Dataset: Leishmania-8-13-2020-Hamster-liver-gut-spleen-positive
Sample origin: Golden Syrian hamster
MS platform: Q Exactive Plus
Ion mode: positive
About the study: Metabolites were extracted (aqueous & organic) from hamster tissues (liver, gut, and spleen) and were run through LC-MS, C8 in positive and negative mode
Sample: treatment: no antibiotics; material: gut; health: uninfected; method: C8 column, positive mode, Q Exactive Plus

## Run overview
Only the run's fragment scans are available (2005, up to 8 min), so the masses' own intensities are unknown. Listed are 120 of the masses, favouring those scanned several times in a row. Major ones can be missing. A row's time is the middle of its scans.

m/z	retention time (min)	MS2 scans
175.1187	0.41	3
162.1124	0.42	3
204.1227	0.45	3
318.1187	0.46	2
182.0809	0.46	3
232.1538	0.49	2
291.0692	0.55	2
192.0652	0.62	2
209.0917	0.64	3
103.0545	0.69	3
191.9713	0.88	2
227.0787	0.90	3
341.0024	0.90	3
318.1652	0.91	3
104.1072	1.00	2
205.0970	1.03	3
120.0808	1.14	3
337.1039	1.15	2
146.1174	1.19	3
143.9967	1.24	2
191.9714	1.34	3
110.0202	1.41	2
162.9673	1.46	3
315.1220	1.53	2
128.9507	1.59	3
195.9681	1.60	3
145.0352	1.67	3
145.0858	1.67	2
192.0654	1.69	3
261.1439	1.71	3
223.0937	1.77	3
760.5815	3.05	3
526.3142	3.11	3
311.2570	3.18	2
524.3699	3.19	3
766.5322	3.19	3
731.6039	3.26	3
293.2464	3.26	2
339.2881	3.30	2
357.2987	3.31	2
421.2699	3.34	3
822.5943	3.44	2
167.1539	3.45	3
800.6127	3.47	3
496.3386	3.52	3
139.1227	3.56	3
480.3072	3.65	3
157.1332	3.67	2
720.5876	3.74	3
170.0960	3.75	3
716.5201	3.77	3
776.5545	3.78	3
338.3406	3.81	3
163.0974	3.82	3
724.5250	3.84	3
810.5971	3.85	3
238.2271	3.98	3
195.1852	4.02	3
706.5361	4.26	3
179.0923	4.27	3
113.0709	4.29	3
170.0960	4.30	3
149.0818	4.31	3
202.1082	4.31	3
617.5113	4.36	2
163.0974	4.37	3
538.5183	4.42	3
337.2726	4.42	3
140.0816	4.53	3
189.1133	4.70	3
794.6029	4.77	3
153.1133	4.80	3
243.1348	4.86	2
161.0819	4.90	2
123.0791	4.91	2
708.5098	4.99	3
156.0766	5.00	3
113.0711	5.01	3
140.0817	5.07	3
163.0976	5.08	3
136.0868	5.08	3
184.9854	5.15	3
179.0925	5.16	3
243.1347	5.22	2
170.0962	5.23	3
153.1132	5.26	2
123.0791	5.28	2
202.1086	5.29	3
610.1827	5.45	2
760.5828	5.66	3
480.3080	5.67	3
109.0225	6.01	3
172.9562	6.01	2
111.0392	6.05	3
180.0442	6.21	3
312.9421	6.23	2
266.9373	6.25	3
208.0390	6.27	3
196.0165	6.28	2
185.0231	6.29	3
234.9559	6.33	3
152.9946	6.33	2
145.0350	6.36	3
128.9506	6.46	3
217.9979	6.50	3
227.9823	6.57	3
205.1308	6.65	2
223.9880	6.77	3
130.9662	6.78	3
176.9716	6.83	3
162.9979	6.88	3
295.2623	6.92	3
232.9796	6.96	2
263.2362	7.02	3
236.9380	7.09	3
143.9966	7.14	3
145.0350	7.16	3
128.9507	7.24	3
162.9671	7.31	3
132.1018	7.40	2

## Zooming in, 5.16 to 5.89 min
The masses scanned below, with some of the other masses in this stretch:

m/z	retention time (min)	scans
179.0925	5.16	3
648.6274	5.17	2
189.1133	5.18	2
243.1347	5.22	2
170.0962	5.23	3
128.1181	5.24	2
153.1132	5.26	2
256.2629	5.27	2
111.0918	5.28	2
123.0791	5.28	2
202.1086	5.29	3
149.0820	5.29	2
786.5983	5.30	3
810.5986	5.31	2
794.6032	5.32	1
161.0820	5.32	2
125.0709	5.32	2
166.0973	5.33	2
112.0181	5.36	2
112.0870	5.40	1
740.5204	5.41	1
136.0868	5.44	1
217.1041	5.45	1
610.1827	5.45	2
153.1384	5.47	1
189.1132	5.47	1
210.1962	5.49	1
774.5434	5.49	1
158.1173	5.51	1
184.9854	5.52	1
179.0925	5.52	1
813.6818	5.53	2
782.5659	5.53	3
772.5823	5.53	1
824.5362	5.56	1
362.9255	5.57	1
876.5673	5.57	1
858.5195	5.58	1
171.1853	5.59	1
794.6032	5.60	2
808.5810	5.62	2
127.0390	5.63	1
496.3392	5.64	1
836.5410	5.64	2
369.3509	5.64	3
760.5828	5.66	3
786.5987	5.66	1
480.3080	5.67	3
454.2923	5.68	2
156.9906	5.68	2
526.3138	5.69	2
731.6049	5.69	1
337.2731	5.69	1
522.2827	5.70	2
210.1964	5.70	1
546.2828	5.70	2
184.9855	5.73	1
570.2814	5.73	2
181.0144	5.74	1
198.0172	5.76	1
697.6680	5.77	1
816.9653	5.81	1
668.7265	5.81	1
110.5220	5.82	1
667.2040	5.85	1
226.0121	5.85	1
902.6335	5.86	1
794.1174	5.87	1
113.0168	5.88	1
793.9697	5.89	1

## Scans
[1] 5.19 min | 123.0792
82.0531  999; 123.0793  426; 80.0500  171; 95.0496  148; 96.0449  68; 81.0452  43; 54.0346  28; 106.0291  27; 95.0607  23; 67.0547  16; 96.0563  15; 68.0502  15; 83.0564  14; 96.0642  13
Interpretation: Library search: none. No formula scored well. Precursor loses C2H4 to 95.0496. Low-mass fragments fit 95.0496 C6H7O+, 80.0500 C5H6N+.

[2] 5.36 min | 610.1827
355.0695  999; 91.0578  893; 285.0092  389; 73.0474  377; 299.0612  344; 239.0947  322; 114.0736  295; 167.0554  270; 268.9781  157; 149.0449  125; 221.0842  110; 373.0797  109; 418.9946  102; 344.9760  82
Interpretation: Likely siloxane background ion. (p = 0.95)

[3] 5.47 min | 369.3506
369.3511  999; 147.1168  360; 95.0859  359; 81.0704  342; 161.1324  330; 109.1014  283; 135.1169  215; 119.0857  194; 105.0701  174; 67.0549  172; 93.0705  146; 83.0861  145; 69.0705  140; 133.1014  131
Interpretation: The ion is C27H45+. (p = 1.00). Class: Steroids and steroid derivatives.
Assigned peaks: 369.3511 = C27H45+ precursor; 161.1324 = C12H17+; 147.1168 = C11H15+; 135.1169 = C10H15+; 133.1014 = C10H13+; 119.0857 = C9H11+; 109.1014 = C8H13+; 105.0701 = C8H9+; 95.0859 = C7H11+; 93.0705 = C7H9+; 83.0861 = C6H11+; 81.0704 = C6H9+; 69.0705 = C5H9+; 67.0549 = C5H7+

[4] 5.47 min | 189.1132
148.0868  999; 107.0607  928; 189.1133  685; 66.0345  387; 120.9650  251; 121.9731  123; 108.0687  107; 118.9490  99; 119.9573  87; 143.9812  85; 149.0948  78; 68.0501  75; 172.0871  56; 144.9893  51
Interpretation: The ion is C10H13N4+. (p = 1.00).
Assigned peaks: 189.1133 = C10H13N4+ precursor; 172.0871 = C10H10N3+ (NH3 lost); 148.0868 = C8H10N3+ (C2H3N lost); 108.0687 = C6H8N2+•; 107.0607 = C6H7N2+ (C4H6N2 lost); 68.0501 = C4H6N+ (C6H7N3 lost); 66.0345 = C4H4N+ (C6H9N3 lost)

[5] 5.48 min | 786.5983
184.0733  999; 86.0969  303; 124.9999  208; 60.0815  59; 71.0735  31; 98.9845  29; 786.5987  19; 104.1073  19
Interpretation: PC 36:2, C44H84NO8P, [M+H]+; phosphatidylcholine by its class-specific fragments.
Assigned peaks: 786.5987 = C44H85NO8P+ precursor; 184.0733 = C5H15NO4P+; 124.9999 = C2H6O4P+; 86.0969 = C5H12N+; 60.0815 = C3H10N+

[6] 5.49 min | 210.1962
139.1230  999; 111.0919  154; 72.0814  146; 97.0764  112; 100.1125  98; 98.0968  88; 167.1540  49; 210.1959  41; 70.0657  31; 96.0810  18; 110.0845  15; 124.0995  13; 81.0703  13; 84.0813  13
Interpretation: The ion is C12H24N3+. (p = 0.98).
Assigned peaks: 210.1959 = C12H24N3+ precursor; 167.1540 = C10H19N2+ (C2H5N lost); 139.1230 = C8H15N2+ (C4H9N lost); 111.0919 = C6H11N2+ (C6H13N lost); 100.1125 = C6H14N+ (C6H10N2 lost); 98.0968 = C6H12N+ (C6H12N2 lost); 97.0764 = C5H9N2+ (C7H15N lost); 72.0814 = C4H10N+ (C8H14N2 lost)

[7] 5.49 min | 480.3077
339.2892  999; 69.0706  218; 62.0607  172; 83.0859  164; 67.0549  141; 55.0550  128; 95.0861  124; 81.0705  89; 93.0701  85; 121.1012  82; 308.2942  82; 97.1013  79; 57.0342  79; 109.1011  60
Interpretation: LPE 18:1, C23H46NO7P, [M+H]+; lysophosphatidylethanolamine by its class-specific fragments.
Assigned peaks: 339.2892 = C21H39O3+ (C2H8NO4P lost); 308.2942 = C20H38NO+ (C3H9O6P lost); 121.1012 = C9H13+; 109.1011 = C8H13+; 97.1013 = C7H13+; 95.0861 = C7H11+; 93.0701 = C7H9+; 83.0859 = C6H11+; 81.0705 = C6H9+; 69.0706 = C5H9+; 67.0549 = C5H7+; 62.0607 = C2H8NO+; 57.0342 = C3H5O+; 55.0550 = C4H7+

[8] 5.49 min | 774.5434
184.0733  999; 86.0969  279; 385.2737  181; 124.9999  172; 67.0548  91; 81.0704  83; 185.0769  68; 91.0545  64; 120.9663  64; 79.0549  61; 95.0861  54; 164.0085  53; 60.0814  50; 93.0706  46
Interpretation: The ion is C45H77NO7P+. (p = 0.98). Class: Glycerophospholipids.
Assigned peaks: 184.0733 = C5H15NO4P+; 124.9999 = C2H6O4P+; 95.0861 = C7H11+; 93.0706 = C7H9+; 91.0545 = C7H7+; 86.0969 = C5H12N+; 81.0704 = C6H9+; 79.0549 = C6H7+; 67.0548 = C5H7+; 60.0814 = C3H10N+

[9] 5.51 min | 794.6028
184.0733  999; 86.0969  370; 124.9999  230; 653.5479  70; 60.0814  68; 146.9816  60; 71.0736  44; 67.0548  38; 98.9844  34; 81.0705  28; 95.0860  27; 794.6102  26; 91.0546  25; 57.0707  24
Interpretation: [M+H]+ of PC O-38:5, C46H84NO7P. (p = 0.94).
Assigned peaks: 794.6102 = C46H85NO7P+ precursor; 653.5479 = C36H78O7P+ (C10H7N lost); 184.0733 = C5H15NO4P+; 124.9999 = C2H6O4P+; 86.0969 = C5H12N+; 60.0814 = C3H10N+

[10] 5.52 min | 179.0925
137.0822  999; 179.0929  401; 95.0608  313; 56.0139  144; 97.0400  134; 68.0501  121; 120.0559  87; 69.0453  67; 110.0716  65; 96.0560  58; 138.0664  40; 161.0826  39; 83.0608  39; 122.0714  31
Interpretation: The ion is C8H11N4O+. (p = 1.00). Class: Azoles.
Assigned peaks: 179.0929 = C8H11N4O+ precursor; 138.0664 = C6H8N3O+ (C2H3N lost); 137.0822 = C6H9N4+ (C2H2O lost); 120.0559 = C6H6N3+ (C2H5NO lost); 110.0716 = C5H8N3+ (C3H3NO lost); 97.0400 = C4H5N2O+ (C4H6N2 lost); 96.0560 = C4H6N3+ (C4H5NO lost); 95.0608 = C5H7N2+ (C3H4N2O lost); 69.0453 = C3H5N2+ (C5H6N2O lost); 68.0501 = C4H6N+ (C4H5N3O lost); 56.0139 = C2H2NO+ (C6H9N3 lost)

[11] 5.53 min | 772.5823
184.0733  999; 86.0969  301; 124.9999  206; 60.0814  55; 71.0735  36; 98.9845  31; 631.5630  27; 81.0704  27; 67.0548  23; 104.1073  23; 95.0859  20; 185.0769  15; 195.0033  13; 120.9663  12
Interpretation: The ion is C43H83NO8P+. (p = 0.99). Class: Glycerophospholipids.
Assigned peaks: 184.0733 = C5H15NO4P+; 124.9999 = C2H6O4P+; 86.0969 = C5H12N+; 60.0814 = C3H10N+

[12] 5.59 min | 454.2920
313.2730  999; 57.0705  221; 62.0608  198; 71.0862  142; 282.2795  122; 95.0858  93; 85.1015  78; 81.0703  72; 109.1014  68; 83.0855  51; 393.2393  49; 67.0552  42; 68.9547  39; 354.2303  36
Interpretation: [M+H]+ of LPE 16:0, C21H44NO7P (rule-based lipid annotation).
Assigned peaks: 393.2393 = C19H38O6P+ (C2H7NO lost); 313.2730 = C19H37O3+ (C2H8NO4P lost); 282.2795 = C18H36NO+ (C3H9O6P lost); 109.1014 = C8H13+; 95.0858 = C7H11+; 85.1015 = C6H13+; 83.0855 = C6H11+; 81.0703 = C6H9+; 71.0862 = C5H11+; 67.0552 = C5H7+; 62.0608 = C2H8NO+; 57.0705 = C4H9+

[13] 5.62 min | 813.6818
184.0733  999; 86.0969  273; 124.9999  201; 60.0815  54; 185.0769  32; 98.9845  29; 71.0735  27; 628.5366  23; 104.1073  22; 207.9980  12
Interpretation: Level 3: SM 42:2;O2 | C47H93N2O6P | [M+H]+.
Assigned peaks: 184.0733 = C5H15NO4P+; 124.9999 = C2H6O4P+; 86.0969 = C5H12N+; 60.0815 = C3H10N+

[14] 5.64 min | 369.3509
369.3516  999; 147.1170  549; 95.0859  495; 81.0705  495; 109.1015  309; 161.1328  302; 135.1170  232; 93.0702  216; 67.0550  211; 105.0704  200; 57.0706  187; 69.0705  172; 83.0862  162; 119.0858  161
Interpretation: Formula only (level 4): ion C27H45+; adduct uncertain.
Assigned peaks: 369.3516 = C27H45+ precursor; 161.1328 = C12H17+; 147.1170 = C11H15+; 135.1170 = C10H15+; 119.0858 = C9H11+; 109.1015 = C8H13+; 105.0704 = C8H9+; 95.0859 = C7H11+; 93.0702 = C7H9+; 83.0862 = C6H11+; 81.0705 = C6H9+; 69.0705 = C5H9+; 67.0550 = C5H7+; 57.0706 = C4H9+

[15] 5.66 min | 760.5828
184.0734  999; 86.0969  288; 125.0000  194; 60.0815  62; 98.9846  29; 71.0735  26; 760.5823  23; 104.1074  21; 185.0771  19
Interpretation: Lipid: PC 34:1 (C42H82NO8P, [M+H]+).
Assigned peaks: 760.5823 = C42H83NO8P+ precursor; 184.0734 = C5H15NO4P+; 125.0000 = C2H6O4P+; 86.0969 = C5H12N+; 60.0815 = C3H10N+

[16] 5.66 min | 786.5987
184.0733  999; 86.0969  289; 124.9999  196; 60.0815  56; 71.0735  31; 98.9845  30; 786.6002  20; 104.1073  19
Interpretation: Level 3: PC 36:2 | C44H84NO8P | [M+H]+.
Assigned peaks: 786.6002 = C44H85NO8P+ precursor; 184.0733 = C5H15NO4P+; 124.9999 = C2H6O4P+; 86.0969 = C5H12N+; 60.0815 = C3H10N+

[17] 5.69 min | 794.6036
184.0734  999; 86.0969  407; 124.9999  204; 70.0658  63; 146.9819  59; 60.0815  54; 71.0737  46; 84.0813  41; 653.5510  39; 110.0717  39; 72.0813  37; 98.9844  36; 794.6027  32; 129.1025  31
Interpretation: [M+H]+ of PC O-38:5, C46H84NO7P. (p = 0.93).
Assigned peaks: 794.6027 = C46H85NO7P+ precursor; 184.0734 = C5H15NO4P+; 124.9999 = C2H6O4P+; 86.0969 = C5H12N+; 84.0813 = C5H10N+; 70.0658 = C4H8N+; 60.0815 = C3H10N+

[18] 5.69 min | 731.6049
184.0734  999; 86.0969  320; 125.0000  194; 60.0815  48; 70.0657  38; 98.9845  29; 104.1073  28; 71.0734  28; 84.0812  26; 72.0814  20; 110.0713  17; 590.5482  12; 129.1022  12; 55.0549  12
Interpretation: Lipid: SM 36:1;O2 (C41H83N2O6P, [M+H]+). Only the total of carbons and double bonds is known.
Assigned peaks: 184.0734 = C5H15NO4P+; 125.0000 = C2H6O4P+; 86.0969 = C5H12N+; 60.0815 = C3H10N+

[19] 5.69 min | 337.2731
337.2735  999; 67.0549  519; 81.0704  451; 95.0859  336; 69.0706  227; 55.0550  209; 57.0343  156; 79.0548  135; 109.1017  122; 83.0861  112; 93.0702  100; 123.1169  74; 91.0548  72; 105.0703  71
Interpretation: The ion is C21H37O3+. (p = 1.00).
Assigned peaks: 337.2735 = C21H37O3+ precursor; 123.1169 = C9H15+; 109.1017 = C8H13+; 105.0703 = C8H9+; 95.0859 = C7H11+; 93.0702 = C7H9+; 91.0548 = C7H7+; 83.0861 = C6H11+; 81.0704 = C6H9+; 79.0548 = C6H7+; 69.0706 = C5H9+; 67.0549 = C5H7+; 57.0343 = C3H5O+; 55.0550 = C4H7+

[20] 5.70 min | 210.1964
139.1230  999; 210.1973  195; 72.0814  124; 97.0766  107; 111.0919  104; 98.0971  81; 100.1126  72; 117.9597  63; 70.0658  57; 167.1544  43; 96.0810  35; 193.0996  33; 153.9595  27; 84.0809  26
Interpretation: The ion is C12H24N3+. (p = 0.98).
Assigned peaks: 210.1973 = C12H24N3+ precursor; 167.1544 = C10H19N2+ (C2H5N lost); 139.1230 = C8H15N2+ (C4H9N lost); 111.0919 = C6H11N2+ (C6H13N lost); 100.1126 = C6H14N+ (C6H10N2 lost); 98.0971 = C6H12N+ (C6H12N2 lost); 97.0766 = C5H9N2+ (C7H15N lost); 72.0814 = C4H10N+ (C8H14N2 lost); 70.0658 = C4H8N+ (C8H16N2 lost)

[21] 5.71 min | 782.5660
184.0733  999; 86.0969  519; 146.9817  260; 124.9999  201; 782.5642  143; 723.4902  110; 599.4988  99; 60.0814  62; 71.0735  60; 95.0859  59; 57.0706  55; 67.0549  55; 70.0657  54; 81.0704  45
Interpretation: The ion is C42H82NNaO8P+. (p = 0.95). Class: Glycerophospholipids.
Assigned peaks: 782.5642 = C42H82NNaO8P+ precursor; 146.9817 = C2H5NaO4P+; 95.0859 = C7H11+; 86.0969 = C5H12N+; 81.0704 = C6H9+; 70.0657 = C4H8N+; 67.0549 = C5H7+; 60.0814 = C3H10N+; 57.0706 = C4H9+

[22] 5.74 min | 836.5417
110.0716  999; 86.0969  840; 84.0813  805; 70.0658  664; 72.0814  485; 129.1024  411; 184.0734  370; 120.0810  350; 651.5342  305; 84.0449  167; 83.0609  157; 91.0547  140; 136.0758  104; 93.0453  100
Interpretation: PS 40:6, C46H78NO10P, [M+H]+; phosphatidylserine by its class-specific fragments. Only the total of carbons and double bonds is known.
Assigned peaks: 136.0758 = C8H10NO+; 120.0810 = C8H10N+; 91.0547 = C7H7+; 84.0813 = C5H10N+; 84.0449 = C4H6NO+; 72.0814 = C4H10N+; 70.0658 = C4H8N+

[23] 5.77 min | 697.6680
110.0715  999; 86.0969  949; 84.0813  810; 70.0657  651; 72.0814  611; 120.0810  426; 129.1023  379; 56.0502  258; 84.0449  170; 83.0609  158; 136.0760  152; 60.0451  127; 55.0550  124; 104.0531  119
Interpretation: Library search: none. No formula scored well. Low-mass fragments fit 136.0760 C8H10NO+, 120.0810 C8H10N+, 110.0715 C5H8N3+, 86.0969 C5H12N+, 84.0813 C5H10N+, 84.0449 C4H6NO+, 83.0609 C4H7N2+, 72.0814 C4H10N+, 70.0657 C4H8N+, 60.0451 C2H6NO+, 56.0502 C3H6N+, 55.0550 C4H7+. Commonly read as 136.0760 (tyrosine immonium), 120.0810 (phenylalanine immonium), 110.0715 (histidine immonium), though other structures fit.

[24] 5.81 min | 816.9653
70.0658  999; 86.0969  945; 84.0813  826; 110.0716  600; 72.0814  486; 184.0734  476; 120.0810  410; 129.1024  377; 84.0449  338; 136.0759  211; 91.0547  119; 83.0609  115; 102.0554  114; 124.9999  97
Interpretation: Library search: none. No formula scored well. Low-mass fragments fit 120.0810 C8H10N+, 110.0716 C5H8N3+, 102.0554 C4H8NO2+, 91.0547 C7H7+, 86.0969 C5H12N+, 84.0813 C5H10N+, 84.0449 C4H6NO+, 83.0609 C4H7N2+, 72.0814 C4H10N+, 70.0658 C4H8N+. Commonly read as 120.0810 (phenylalanine immonium), 110.0716 (histidine immonium), 84.0813 (lysine or pipecolate immonium), though other structures fit.

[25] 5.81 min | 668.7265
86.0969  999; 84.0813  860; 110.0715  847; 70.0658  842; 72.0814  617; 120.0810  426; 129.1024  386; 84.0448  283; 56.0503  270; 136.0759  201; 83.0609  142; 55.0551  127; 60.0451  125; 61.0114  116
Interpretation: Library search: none. No formula scored well. Low-mass fragments fit 120.0810 C8H10N+, 110.0715 C5H8N3+, 86.0969 C5H12N+, 84.0813 C5H10N+, 84.0448 C4H6NO+, 83.0609 C4H7N2+, 72.0814 C4H10N+, 70.0658 C4H8N+, 60.0451 C2H6NO+, 56.0503 C3H6N+, 55.0551 C4H7+. Commonly read as 120.0810 (phenylalanine immonium), 110.0715 (histidine immonium), 84.0813 (lysine or pipecolate immonium), though other structures fit.

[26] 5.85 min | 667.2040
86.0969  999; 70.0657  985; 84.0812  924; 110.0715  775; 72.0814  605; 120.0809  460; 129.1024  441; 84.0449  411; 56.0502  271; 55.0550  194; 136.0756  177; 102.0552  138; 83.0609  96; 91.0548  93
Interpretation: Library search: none. No formula scored well. Low-mass fragments fit 120.0809 C8H10N+, 110.0715 C5H8N3+, 102.0552 C4H8NO2+, 91.0548 C7H7+, 86.0969 C5H12N+, 84.0812 C5H10N+, 84.0449 C4H6NO+, 83.0609 C4H7N2+, 72.0814 C4H10N+, 70.0657 C4H8N+, 56.0502 C3H6N+, 55.0550 C4H7+. Commonly read as 120.0809 (phenylalanine immonium), 110.0715 (histidine immonium), 84.0812 (lysine or pipecolate immonium), though other structures fit.

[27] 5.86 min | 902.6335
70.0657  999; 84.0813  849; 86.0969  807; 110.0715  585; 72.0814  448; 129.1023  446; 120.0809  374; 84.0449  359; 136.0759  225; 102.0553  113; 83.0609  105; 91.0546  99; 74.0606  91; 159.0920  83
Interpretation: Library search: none. No formula scored well. Low-mass fragments fit 159.0920 C10H11N2+, 120.0809 C8H10N+, 110.0715 C5H8N3+, 102.0553 C4H8NO2+, 91.0546 C7H7+, 86.0969 C5H12N+, 84.0813 C5H10N+, 84.0449 C4H6NO+, 83.0609 C4H7N2+, 74.0606 C3H8NO+, 72.0814 C4H10N+, 70.0657 C4H8N+. Commonly read as 120.0809 (phenylalanine immonium), 110.0715 (histidine immonium), 84.0813 (lysine or pipecolate immonium), though other structures fit.

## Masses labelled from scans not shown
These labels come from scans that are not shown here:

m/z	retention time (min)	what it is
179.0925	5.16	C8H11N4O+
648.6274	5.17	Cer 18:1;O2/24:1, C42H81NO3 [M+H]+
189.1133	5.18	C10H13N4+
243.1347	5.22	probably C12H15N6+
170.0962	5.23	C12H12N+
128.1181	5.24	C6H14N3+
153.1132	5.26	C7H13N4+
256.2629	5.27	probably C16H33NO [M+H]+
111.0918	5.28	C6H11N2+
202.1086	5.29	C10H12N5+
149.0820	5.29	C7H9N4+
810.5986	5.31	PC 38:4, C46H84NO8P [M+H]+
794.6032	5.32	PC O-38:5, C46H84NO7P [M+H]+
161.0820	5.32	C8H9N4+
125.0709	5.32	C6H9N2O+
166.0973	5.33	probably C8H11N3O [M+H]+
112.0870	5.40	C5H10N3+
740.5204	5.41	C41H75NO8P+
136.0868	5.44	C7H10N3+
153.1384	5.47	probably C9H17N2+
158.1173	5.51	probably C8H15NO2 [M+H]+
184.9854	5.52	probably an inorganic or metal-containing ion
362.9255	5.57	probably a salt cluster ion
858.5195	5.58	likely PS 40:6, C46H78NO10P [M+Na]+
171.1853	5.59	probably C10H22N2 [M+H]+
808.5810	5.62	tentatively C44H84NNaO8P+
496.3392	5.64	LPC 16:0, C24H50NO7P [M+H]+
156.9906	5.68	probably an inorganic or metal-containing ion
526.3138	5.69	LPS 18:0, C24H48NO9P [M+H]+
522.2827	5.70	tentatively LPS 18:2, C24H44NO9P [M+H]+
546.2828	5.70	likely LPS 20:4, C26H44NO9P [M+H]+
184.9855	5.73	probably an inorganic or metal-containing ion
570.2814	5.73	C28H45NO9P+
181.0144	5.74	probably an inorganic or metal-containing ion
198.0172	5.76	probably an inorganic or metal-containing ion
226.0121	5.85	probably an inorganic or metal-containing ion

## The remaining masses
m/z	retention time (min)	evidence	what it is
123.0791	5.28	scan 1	unlabelled
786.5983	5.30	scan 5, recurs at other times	PC 36:2, C44H84NO8P [M+H]+ (perhaps background, or a peak's tail)
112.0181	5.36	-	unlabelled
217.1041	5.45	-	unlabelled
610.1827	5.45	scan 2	probably a siloxane background ion
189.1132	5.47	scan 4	C10H13N4+
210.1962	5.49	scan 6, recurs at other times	C12H24N3+ (perhaps background, or a peak's tail)
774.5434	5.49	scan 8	C45H77NO7P+
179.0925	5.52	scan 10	C8H11N4O+
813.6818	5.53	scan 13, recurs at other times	SM 42:2;O2, C47H93N2O6P [M+H]+ (perhaps background, or a peak's tail)
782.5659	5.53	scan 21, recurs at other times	C42H82NNaO8P+ (perhaps background, or a peak's tail)
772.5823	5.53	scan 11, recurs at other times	C43H83NO8P+ (perhaps background, or a peak's tail)
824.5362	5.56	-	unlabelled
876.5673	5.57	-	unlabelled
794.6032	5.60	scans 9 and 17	PC O-38:5, C46H84NO7P [M+H]+
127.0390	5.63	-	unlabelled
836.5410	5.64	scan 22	PS 40:6, C46H78NO10P [M+H]+
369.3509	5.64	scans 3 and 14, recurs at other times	C27H45+ (perhaps background, or a peak's tail)
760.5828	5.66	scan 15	PC 34:1, C42H82NO8P [M+H]+
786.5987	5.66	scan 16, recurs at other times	PC 36:2, C44H84NO8P [M+H]+ (perhaps background, or a peak's tail)
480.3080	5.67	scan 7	LPE 18:1, C23H46NO7P [M+H]+
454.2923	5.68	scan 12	LPE 16:0, C21H44NO7P [M+H]+
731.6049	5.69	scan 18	SM 36:1;O2, C41H83N2O6P [M+H]+
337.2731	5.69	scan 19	C21H37O3+
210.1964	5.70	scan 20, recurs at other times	C12H24N3+ (perhaps background, or a peak's tail)
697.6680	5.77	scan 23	unlabelled
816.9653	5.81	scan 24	unlabelled
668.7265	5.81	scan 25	unlabelled
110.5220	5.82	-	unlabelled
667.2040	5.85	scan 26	unlabelled
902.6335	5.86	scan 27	unlabelled
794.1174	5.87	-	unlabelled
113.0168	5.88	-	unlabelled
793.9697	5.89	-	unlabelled